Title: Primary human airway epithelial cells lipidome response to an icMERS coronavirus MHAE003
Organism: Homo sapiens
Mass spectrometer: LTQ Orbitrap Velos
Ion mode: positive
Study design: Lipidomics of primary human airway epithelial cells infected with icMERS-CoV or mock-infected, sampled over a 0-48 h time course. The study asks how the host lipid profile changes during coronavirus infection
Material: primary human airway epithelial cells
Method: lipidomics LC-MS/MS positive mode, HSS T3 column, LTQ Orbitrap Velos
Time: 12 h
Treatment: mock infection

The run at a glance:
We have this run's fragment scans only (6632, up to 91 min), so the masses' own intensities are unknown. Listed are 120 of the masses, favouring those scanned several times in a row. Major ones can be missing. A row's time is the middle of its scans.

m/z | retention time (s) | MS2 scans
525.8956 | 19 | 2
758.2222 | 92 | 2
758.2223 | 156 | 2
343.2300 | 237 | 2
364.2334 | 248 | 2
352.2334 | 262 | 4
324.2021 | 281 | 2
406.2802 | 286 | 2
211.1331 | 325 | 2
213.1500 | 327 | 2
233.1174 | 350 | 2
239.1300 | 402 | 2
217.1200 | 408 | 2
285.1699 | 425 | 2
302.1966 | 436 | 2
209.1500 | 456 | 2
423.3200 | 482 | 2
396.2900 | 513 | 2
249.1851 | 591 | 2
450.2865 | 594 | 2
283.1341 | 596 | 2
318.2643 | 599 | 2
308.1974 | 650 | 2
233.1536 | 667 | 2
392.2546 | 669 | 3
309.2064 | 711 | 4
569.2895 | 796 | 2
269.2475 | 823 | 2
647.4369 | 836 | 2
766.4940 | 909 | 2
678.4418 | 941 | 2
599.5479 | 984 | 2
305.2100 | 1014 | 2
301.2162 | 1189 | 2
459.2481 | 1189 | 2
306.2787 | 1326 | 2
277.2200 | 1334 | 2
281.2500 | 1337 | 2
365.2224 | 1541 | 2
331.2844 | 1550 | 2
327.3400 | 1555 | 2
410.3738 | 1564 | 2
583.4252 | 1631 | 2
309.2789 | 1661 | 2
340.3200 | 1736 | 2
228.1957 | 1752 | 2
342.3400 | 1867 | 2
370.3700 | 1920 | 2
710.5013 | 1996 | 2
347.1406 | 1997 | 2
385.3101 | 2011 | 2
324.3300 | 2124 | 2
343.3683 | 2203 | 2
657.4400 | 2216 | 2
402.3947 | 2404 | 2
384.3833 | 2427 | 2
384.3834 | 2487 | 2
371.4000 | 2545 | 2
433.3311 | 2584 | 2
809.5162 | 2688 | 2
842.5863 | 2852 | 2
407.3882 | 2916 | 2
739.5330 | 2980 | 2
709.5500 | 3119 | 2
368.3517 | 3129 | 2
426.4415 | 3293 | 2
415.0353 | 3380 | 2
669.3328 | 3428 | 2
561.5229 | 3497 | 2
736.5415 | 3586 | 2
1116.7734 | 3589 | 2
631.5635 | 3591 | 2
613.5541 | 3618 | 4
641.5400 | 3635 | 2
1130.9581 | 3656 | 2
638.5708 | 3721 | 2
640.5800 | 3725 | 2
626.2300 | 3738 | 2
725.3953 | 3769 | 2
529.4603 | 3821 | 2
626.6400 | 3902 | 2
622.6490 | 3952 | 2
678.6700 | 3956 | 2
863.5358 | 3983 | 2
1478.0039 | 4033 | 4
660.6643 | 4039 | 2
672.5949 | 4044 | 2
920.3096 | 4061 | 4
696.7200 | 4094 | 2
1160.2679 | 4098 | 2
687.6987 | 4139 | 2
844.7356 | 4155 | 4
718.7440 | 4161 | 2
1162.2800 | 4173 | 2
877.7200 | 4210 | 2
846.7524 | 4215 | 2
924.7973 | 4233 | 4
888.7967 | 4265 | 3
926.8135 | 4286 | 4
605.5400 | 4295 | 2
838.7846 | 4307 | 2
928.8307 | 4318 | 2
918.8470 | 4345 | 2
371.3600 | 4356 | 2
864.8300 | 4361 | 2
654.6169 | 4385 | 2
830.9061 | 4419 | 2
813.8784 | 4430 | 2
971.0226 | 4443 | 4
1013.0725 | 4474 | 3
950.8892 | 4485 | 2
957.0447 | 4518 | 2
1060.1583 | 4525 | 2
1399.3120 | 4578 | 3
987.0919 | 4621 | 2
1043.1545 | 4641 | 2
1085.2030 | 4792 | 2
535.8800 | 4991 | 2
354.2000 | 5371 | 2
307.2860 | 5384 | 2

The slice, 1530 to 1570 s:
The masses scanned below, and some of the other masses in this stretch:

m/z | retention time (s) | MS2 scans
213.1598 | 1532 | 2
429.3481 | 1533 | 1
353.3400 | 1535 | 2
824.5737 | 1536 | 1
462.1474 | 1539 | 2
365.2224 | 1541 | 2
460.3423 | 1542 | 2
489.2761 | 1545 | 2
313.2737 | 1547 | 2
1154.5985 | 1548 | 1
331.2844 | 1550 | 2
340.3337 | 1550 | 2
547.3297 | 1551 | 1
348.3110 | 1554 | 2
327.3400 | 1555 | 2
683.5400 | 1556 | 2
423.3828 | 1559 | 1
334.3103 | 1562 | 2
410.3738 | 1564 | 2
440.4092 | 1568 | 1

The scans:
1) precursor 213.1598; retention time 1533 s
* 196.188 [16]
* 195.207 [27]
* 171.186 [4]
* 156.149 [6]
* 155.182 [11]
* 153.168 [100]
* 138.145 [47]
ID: Ion formula C11H21N2O2+; adduct and structure open. A better scan would help confirm this. Some main peaks are unassigned, so the spectrum may be mixed.

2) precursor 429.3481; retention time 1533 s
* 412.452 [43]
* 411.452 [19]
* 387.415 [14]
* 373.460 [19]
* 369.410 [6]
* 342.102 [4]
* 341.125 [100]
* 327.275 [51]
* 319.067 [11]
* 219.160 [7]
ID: Ion formula probably C27H45N2O2+. A better scan would help confirm this.

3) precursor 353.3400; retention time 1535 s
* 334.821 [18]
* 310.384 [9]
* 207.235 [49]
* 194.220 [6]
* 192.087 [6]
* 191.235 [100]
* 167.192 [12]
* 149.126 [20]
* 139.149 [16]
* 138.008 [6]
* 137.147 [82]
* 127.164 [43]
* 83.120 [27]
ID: Ion formula C23H45O2+; adduct and structure open. A better scan would help confirm this. Some main peaks are unassigned, so the spectrum may be mixed.

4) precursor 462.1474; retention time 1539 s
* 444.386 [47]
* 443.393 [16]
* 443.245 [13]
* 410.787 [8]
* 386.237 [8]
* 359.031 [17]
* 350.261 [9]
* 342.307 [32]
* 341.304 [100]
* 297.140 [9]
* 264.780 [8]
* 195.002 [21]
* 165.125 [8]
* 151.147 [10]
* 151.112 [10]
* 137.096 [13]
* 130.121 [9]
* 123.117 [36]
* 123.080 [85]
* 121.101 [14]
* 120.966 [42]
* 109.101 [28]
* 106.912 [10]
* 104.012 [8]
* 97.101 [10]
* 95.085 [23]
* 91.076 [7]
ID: Small ions: 123.117 C9H15+, 121.101 C9H13+, 109.101 C8H13+, 97.101 C7H13+, 95.085 C7H11+, 91.076 C4H11O2+.

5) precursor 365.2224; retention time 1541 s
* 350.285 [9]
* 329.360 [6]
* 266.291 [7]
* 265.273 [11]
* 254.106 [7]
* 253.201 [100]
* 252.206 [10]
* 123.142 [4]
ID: Ion formula C23H29N2O2+; adduct and structure open. A better scan would help confirm this.

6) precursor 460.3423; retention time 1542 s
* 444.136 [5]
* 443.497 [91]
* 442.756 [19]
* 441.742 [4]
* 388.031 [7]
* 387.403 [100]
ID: Ion formula C28H46NO4+; adduct and structure open. A better scan would help confirm this. Some main peaks are unassigned, so the spectrum may be mixed.

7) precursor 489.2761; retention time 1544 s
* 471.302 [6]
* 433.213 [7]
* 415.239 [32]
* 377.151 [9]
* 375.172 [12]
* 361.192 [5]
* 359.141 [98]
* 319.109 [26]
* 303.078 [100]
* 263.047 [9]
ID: Ranked ion formulas (unconfirmed): C28H42O5P+, score 0.21.

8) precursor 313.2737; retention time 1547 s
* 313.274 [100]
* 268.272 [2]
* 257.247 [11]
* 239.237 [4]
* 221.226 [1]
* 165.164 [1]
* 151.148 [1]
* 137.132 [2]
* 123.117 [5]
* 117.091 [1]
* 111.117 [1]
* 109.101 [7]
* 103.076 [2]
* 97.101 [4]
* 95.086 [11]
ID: Probably MG 16:0, C19H38O4, as [M+H-H2O]+.
Assigned peaks: 313.274 C19H37O3+ (precursor); 257.247 C16H33O2+ (C3H4O lost); 239.237 C16H31O+ (C3H6O2 lost); 221.226 C16H29+ (C3H8O3 lost); 165.164 C12H21+; 151.148 C11H19+; 137.132 C10H17+; 123.117 C9H15+; 117.091 C6H13O2+; 111.117 C8H15+; 109.101 C8H13+; 103.076 C5H11O2+; 97.101 C7H13+; 95.086 C7H11+

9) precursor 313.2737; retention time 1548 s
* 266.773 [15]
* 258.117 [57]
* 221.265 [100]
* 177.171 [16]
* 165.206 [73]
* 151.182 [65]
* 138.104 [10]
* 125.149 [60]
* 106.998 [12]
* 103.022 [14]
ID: Ion formula C19H37O3+; adduct and structure open. A better scan would help confirm this. Some main peaks are unassigned, so the spectrum may be mixed.

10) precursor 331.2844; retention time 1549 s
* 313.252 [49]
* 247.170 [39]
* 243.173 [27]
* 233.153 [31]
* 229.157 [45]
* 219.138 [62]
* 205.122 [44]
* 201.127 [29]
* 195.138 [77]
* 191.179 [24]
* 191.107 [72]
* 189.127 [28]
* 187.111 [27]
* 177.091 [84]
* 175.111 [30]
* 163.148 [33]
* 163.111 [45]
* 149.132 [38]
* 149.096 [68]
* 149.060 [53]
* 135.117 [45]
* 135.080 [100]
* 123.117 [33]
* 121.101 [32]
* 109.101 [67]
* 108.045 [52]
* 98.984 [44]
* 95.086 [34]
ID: C19H39O4+; most likely C19H38O4 as [M+H]+. No structure assigned.

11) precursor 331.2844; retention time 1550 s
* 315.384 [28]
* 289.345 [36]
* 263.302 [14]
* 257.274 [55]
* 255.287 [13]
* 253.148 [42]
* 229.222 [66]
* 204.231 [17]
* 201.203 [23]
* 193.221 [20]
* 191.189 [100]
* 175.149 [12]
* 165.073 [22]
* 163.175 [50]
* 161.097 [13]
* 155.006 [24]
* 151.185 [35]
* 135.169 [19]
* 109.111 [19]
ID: Ion formula probably C19H39O4+. A better scan would help confirm this. Some main peaks are unassigned, so the spectrum may be mixed.

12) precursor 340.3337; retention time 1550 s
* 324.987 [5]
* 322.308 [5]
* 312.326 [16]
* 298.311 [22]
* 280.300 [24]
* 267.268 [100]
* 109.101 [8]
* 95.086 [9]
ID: Small ions: 109.101 C8H13+, 95.086 C7H11+. Ranked ion formulas (unconfirmed): C20H42N3O+, score 0.09.

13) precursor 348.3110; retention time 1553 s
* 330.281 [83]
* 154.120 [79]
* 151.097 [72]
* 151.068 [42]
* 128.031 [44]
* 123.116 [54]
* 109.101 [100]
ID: Ion formula probably C19H42NO4+. Another ion of the same compound would help confirm this.

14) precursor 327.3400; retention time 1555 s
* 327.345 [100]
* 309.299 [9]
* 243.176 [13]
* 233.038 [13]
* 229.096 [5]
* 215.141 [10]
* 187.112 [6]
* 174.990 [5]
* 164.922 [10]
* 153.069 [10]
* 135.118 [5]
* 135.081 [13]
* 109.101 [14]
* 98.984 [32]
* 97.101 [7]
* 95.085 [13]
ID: Small ions: 109.101 C8H13+, 97.101 C7H13+, 95.085 C7H11+.

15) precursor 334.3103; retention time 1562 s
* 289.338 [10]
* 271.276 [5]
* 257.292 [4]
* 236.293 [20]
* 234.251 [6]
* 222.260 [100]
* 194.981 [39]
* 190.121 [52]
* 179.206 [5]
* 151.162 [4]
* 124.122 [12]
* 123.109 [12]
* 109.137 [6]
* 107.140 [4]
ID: Ion formula C22H40NO+; adduct and structure open. A better scan would help confirm this. Some main peaks are unassigned, so the spectrum may be mixed.

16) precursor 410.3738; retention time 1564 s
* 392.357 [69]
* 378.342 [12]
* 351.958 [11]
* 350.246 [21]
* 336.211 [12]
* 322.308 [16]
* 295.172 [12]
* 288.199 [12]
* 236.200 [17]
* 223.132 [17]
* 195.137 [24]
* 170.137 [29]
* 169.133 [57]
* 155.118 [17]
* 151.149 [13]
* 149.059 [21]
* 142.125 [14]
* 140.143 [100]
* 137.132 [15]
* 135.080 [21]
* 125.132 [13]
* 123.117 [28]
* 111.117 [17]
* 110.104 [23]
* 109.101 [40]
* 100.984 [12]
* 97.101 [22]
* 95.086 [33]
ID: Small ions: 151.149 C11H19+, 140.143 C9H18N+, 137.132 C10H17+, 125.132 C9H17+, 123.117 C9H15+, 111.117 C8H15+, 109.101 C8H13+, 97.101 C7H13+, 95.086 C7H11+.

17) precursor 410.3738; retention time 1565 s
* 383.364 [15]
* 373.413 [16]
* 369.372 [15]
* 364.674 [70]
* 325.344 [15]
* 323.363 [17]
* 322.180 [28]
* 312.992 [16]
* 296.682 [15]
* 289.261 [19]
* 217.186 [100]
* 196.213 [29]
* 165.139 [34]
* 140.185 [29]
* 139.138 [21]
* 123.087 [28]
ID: Neutral losses: HCN to 383.364. Small ions: 165.139 C10H17N2+.

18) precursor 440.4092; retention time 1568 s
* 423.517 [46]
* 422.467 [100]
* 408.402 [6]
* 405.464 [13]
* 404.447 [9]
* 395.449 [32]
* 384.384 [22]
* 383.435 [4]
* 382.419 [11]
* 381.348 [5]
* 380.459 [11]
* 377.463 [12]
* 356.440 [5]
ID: Ion formula probably C27H54NO3+. A better scan would help confirm this. Some main peaks are unassigned, so the spectrum may be mixed.

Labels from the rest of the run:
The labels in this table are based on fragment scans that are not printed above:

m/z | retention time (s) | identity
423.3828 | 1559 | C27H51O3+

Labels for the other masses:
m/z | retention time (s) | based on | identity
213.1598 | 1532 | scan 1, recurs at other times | probably C11H21N2O2+ (the spectrum may be mixed) (perhaps background, or a peak's tail)
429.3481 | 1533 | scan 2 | tentatively C27H45N2O2+
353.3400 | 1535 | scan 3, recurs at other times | probably C23H45O2+ (the spectrum may be mixed) (perhaps background, or a peak's tail)
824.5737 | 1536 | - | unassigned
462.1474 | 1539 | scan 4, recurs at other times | unassigned (perhaps background, or a peak's tail)
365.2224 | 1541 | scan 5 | probably C23H29N2O2+
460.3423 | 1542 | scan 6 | probably C28H46NO4+ (the spectrum may be mixed)
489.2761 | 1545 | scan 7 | unassigned
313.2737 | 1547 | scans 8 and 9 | likely MG 16:0, C19H38O4 [M+H-H2O]+
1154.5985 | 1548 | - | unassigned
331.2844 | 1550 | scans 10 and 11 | probably C19H38O4 [M+H]+
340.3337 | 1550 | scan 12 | unassigned
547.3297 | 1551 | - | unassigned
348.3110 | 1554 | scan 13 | tentatively C19H42NO4+
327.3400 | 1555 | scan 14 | unassigned
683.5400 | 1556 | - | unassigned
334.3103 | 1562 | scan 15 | probably C22H40NO+ (the spectrum may be mixed)
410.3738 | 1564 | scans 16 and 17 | unassigned
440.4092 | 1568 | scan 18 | tentatively C27H54NO3+ (the spectrum may be mixed)